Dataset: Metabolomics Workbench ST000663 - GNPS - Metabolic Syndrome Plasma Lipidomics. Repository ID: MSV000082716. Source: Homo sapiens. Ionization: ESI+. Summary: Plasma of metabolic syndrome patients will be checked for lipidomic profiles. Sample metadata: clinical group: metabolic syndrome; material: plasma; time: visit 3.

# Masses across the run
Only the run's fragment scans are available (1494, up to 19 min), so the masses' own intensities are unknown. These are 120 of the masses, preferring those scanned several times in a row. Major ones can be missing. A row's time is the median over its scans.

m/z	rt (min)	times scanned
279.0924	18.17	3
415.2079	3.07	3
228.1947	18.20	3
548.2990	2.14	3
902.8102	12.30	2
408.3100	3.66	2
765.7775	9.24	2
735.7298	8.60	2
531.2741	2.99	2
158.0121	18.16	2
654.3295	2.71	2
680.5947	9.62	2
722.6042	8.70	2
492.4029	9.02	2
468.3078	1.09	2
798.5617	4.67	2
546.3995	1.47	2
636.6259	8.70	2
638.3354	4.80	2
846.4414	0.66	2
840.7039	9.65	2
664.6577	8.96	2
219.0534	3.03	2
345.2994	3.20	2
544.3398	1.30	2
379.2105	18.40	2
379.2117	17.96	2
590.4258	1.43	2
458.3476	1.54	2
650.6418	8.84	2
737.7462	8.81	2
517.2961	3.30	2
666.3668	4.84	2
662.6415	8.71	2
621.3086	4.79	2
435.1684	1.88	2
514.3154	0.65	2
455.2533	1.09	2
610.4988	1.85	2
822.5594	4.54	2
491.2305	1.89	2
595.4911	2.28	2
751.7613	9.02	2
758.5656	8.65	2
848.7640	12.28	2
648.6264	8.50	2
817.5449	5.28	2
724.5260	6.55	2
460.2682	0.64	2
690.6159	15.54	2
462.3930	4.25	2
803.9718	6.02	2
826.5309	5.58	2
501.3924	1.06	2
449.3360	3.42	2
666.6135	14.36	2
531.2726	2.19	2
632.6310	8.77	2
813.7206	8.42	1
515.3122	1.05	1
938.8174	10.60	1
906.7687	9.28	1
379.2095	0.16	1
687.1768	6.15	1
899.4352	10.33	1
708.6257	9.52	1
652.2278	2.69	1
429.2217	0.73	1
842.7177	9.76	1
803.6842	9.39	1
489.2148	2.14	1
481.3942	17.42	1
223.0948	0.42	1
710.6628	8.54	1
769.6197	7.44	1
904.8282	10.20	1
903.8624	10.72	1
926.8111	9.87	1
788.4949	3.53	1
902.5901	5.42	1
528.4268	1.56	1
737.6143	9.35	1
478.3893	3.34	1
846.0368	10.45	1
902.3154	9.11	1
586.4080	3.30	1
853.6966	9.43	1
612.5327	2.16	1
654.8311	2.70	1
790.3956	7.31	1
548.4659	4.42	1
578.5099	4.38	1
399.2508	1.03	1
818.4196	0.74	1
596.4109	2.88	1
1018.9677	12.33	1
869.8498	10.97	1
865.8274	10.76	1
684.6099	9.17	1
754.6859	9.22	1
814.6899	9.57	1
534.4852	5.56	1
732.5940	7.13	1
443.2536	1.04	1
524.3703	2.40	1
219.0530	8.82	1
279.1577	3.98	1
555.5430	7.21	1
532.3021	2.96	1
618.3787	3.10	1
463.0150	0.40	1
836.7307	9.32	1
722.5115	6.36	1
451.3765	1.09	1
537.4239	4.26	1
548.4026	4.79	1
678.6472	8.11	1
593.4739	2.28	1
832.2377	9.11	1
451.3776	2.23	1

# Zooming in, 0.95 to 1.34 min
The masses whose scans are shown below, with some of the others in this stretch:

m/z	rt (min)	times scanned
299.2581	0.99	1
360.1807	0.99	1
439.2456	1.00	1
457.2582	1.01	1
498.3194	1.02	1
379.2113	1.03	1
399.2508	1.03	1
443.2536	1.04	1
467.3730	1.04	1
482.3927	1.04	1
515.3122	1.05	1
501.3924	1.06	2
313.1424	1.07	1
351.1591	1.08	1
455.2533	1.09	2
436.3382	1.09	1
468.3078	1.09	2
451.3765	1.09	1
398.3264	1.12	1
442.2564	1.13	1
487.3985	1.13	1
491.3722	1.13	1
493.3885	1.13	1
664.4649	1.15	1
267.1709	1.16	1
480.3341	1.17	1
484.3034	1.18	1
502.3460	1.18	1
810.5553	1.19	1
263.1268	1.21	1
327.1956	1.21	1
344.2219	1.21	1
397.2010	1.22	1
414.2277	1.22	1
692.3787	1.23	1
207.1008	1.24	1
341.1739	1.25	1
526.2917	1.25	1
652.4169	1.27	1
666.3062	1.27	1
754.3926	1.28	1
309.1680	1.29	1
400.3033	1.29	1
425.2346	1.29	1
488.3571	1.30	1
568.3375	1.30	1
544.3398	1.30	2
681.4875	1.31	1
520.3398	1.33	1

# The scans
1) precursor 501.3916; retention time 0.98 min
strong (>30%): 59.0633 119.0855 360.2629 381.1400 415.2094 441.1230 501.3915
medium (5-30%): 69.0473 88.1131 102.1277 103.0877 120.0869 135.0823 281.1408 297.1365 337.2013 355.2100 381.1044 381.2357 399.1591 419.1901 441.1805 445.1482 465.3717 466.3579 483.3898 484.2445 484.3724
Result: Neutral losses: 2 H2O to 465.3717. Fragments with one fitting formula: 119.0855 C9H11+, 103.0877 C4H11N2O+, 102.1277 C6H16N+, 88.1131 C5H14N+.

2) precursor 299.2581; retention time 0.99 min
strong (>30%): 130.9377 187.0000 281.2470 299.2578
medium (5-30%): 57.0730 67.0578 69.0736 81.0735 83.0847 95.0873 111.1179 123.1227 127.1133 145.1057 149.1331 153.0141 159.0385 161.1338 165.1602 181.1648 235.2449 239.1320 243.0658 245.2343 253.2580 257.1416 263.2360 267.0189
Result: The ion is C18H35O3+. This scan alone may not settle the call.

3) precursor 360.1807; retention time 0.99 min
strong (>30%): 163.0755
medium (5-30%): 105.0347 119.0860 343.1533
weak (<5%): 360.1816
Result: Tentatively Di(propylene glycol) dibenzoate, CC(COCC(C)OC(=O)c1ccccc1)OC(=O)c1ccccc1 or a related isomer (C20H22O5, [M+NH4]+). (p = 0.58).
Peaks:
- 360.1816 = C20H26NO5+ (precursor)
- 343.1533 = C20H23O5+ loss of NH3
- 163.0755 = C10H11O2+ loss of C10H15NO3
- 119.0860 = C9H11+
- 105.0347 = C7H5O+
Ranked candidates for C20H22O5 [M+NH4]+:
- Di(propylene glycol) dibenzoate, CC(COCC(C)OC(=O)c1ccccc1)OC(=O)c1ccccc1 0.40
- 3-(3-benzoyloxypropoxy)propyl benzoate, O=C(OCCCOCCCOC(=O)c1ccccc1)c1ccccc1 0.08
- 2-(2-benzoyloxypropoxy)propyl benzoate, CC(COC(=O)c1ccccc1)OCC(C)OC(=O)c1ccccc1 0.04
- 2-(1-benzoyloxypropan-2-yloxy)propyl benzoate, CC(COC(=O)c1ccccc1)OC(C)COC(=O)c1ccccc1 0.03
- something else 0.45

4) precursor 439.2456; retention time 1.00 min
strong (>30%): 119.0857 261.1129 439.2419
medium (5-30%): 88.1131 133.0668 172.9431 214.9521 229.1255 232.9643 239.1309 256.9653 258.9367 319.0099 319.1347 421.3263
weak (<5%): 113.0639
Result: Fragments with one fitting formula: 119.0857 C9H11+, 88.1131 C5H14N+.

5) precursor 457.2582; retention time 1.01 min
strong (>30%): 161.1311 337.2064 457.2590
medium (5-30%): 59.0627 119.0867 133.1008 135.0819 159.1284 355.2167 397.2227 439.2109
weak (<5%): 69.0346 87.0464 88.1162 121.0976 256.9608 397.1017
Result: Best ion formula, uncertain: C27H37O6+. Another ion of the same compound would help confirm this.

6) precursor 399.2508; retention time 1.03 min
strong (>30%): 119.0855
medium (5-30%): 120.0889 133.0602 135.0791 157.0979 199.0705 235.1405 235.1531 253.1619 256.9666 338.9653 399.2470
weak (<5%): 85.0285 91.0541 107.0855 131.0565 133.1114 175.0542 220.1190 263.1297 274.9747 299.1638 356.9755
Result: Likely Tri(butoxyethyl)phosphate, CCCCOCCOP(=O)(OCCOCCCC)OCCOCCCC (C18H39O7P, [M+H]+). This scan alone may not settle the call. (p = 0.72).
Peaks:
- 399.2470 = C18H40O7P+ (precursor)
- 299.1638 = C12H28O6P+ (piece *OP(=O)(OCCOCCCC)OCCOCCCC)
- 119.0855 = C9H11+
- 91.0541 = C7H7+
- 85.0285 = C4H5O2+
Ranked candidates for C18H39O7P [M+H]+:
- Tri(butoxyethyl)phosphate, CCCCOCCOP(=O)(OCCOCCCC)OCCOCCCC 0.72
- something else 0.28

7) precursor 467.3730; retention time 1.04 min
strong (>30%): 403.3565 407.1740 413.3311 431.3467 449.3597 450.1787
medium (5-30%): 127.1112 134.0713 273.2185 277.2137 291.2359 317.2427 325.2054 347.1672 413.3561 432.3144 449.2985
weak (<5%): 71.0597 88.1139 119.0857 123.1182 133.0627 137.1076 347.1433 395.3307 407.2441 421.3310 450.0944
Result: Best ion formula, uncertain: C28H51O5+. This scan alone may not settle the call.

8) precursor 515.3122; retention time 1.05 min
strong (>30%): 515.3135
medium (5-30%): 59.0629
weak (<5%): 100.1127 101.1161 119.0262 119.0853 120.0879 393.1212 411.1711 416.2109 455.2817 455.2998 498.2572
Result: Fragments with one fitting formula: 119.0853 C9H11+, 100.1127 C6H14N+.

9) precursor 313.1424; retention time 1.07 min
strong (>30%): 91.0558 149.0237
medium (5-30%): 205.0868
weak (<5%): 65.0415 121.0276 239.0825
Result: Likely Benzyl butyl phthalate, CCCCOC(=O)c1ccccc1C(=O)OCc1ccccc1 or a close isomer (C19H20O4, [M+H]+). (p = 0.81). Class: Benzene and substituted derivatives.
Peaks:
- 205.0868 = C12H13O3+ loss of C7H8O
- 149.0237 = C8H5O3+ loss of C11H16O
Ranked candidates for C19H20O4 [M+H]+:
- Benzyl butyl phthalate, CCCCOC(=O)c1ccccc1C(=O)OCc1ccccc1 0.45
- something else 0.55

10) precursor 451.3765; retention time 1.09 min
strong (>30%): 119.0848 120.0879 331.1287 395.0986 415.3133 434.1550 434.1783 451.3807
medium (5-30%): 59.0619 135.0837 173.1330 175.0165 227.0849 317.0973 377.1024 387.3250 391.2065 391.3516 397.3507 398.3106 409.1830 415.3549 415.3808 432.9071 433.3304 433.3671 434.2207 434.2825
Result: Neutral losses: H2O to 433.3671. Fragments with one fitting formula: 173.1330 C13H17+.

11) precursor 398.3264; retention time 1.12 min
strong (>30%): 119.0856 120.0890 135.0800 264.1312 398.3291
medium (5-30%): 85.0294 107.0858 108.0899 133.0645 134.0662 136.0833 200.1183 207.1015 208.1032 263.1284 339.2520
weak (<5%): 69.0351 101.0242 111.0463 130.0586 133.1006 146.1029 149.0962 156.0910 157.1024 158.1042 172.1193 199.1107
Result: Best ion formula, uncertain: C23H44NO4+. (p = 0.57).
Peaks:
- 398.3291 = C23H44NO4+ (precursor)
- 339.2520 = C20H35O4+ loss of C3H9N
- 207.1015 = C12H15O3+
- 199.1107 = C14H15O+
- 157.1024 = C12H13+
- 149.0962 = C10H13O+
- 135.0800 = C9H11O+
- 133.1006 = C10H13+
- 133.0645 = C9H9O+
- 119.0856 = C9H11+
- 107.0858 = C8H11+
- 101.0242 = C4H5O3+
- 85.0294 = C4H5O2+

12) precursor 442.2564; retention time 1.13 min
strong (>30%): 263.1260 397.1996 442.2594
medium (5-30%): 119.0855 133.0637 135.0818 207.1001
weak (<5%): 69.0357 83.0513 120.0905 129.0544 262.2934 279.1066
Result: Neutral losses: C2H7N to 397.1996. Fragments with one fitting formula: 135.0818 C9H11O+, 119.0855 C9H11+.

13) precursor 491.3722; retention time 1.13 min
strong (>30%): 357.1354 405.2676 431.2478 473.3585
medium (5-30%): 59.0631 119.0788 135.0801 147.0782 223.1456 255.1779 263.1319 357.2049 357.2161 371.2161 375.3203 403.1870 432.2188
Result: Best ion formula, uncertain: C30H51O5+. This scan alone may not settle the call.

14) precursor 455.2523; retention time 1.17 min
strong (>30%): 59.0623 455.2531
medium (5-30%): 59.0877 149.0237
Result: The ion is C26H35N2O5+. Another ion of the same compound would help confirm this.

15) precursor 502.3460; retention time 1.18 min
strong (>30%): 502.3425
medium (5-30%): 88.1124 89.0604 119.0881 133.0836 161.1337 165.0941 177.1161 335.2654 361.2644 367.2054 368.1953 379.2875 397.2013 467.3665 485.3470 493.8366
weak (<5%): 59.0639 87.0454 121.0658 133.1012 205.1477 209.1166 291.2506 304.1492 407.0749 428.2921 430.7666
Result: Fragments with one fitting formula: 161.1337 C12H17+, 133.1012 C10H13+, 121.0658 C8H9O+, 89.0604 C4H9O2+, 88.1124 C5H14N+, 87.0454 C4H7O2+. Commonly read as 89.0604 (polyethylene glycol unit), though other structures fit.

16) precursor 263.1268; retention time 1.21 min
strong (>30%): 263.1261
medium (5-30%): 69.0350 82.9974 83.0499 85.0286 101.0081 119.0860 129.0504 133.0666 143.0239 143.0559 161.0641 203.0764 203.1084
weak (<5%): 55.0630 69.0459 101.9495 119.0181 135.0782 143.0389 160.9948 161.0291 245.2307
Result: Best ion formula, uncertain: C15H19O4+. This scan alone may not settle the call.

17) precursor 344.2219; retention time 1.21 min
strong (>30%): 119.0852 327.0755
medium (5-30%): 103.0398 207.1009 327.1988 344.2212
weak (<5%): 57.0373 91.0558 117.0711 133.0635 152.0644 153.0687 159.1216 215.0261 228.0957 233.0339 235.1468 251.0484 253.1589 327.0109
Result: Neutral losses: NH3 to 327.1988. Fragments with one fitting formula: 119.0852 C9H11+, 103.0398 C4H7O3+.

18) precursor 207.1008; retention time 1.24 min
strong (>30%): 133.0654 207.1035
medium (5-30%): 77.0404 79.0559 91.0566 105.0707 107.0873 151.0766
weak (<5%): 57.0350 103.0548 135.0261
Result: The ion is C12H15O3+. (p = 1.00).
Peaks:
- 207.1035 = C12H15O3+ (precursor)
- 151.0766 = C9H11O2+ loss of C3H4O
- 133.0654 = C9H9O+ loss of C3H6O2
- 105.0707 = C8H9+ loss of C4H6O3

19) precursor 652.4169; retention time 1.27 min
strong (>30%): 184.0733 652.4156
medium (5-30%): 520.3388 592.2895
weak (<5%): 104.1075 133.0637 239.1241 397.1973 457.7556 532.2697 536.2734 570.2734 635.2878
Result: The ion is C32H63NO10P+. (p = 0.97). Class: Glycerophospholipids.
Peaks:
- 652.4156 = C32H63NO10P+ (precursor)
- 520.3388 = C26H51NO7P+ loss of C6H12O3
- 184.0733 = C5H15NO4P+

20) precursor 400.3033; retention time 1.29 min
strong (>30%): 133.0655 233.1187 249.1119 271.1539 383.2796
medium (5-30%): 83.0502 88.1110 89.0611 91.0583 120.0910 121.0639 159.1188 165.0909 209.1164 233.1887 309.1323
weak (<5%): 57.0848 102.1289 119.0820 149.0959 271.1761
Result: Tentatively Triton X-45(n=4), CC(C)(C)CC(C)(C)c1ccc(OCCOCCOCCOCCO)cc1 (C22H38O5, [M+NH4]+). (p = 0.55). Class: Benzene and substituted derivatives.
Peaks:
- 383.2796 = C22H39O5+ loss of NH3
- 271.1539 = C14H23O5+ loss of C8H19N
- 209.1164 = C12H17O3+
- 165.0909 = C10H13O2+
- 149.0959 = C10H13O+
- 133.0655 = C9H9O+
- 121.0639 = C8H9O+
- 83.0502 = C5H7O+
Ranked candidates for C22H38O5 [M+NH4]+:
- Triton X-45(n=4), CC(C)(C)CC(C)(C)c1ccc(OCCOCCOCCOCCO)cc1 0.55
- CCCCCC(C)(C)c1ccc(OCCOCCOCCOCCO)cc1 0.03
- something else 0.42

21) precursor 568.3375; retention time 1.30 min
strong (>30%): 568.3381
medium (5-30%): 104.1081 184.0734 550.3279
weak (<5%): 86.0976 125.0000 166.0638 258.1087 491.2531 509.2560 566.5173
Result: Lipid: LPC 22:6 (C30H50NO7P, [M+H]+).
Peaks:
- 568.3381 = C30H51NO7P+ (precursor)
- 550.3279 = C30H49NO6P+ loss of H2O
- 184.0734 = C5H15NO4P+
- 125.0000 = C2H6O4P+
- 104.1081 = C5H14NO+
- 86.0976 = C5H12N+

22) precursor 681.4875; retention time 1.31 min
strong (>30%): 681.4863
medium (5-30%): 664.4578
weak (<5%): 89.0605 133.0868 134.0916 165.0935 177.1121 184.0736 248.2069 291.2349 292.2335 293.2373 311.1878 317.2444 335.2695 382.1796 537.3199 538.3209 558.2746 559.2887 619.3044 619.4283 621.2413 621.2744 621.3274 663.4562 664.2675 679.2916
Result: Fragments with one fitting formula: 133.0868 C6H13O3+, 89.0605 C4H9O2+.

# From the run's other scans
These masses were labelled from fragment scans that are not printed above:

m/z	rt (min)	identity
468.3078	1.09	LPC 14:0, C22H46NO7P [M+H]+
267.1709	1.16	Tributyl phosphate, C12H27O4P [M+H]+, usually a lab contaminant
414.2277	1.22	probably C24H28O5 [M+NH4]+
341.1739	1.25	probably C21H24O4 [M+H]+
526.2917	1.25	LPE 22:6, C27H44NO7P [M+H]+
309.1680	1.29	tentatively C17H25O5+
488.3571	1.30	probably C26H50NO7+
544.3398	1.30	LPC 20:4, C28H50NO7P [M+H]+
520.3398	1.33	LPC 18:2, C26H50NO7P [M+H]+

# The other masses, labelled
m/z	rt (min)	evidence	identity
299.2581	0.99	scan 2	probably C18H35O3+
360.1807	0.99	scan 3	tentatively Di(propylene glycol) dibenzoate or an isomer, C20H22O5 [M+NH4]+, usually a lab contaminant
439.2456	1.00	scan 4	not assigned
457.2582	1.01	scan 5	tentatively C27H37O6+
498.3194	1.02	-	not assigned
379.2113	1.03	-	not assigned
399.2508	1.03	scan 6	likely Tri(butoxyethyl)phosphate, C18H39O7P [M+H]+, usually a lab contaminant
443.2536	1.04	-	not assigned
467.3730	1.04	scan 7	tentatively C28H51O5+
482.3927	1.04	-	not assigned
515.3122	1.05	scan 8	not assigned
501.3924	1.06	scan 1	not assigned
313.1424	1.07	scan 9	likely Benzyl butyl phthalate or an isomer, C19H20O4 [M+H]+, usually a lab contaminant
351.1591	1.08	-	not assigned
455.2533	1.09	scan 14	probably C26H35N2O5+
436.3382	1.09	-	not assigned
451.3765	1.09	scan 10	not assigned
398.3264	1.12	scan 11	tentatively C23H44NO4+
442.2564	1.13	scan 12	not assigned
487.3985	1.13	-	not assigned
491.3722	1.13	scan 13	tentatively C30H51O5+
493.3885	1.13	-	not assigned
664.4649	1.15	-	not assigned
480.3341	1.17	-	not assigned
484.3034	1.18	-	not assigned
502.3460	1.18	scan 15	not assigned
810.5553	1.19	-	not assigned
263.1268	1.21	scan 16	tentatively C15H19O4+
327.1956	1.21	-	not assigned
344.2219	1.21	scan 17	not assigned
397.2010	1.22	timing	probably [M+H]+ of the molecule that gives 414.2277 (C24H28O5)
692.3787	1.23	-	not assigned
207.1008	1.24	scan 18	C12H15O3+
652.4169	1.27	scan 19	C32H63NO10P+
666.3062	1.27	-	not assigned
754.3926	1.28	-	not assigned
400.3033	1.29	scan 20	tentatively Triton X-45(n=4), C22H38O5 [M+NH4]+, usually a lab contaminant
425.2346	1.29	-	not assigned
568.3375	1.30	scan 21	LPC 22:6, C30H50NO7P [M+H]+
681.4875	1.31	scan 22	not assigned

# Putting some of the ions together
- At 1.22 min, 2 masses probably come from one molecule, C24H28O5: 414.2277 [M+NH4]+ and 397.2010 [M+H]+.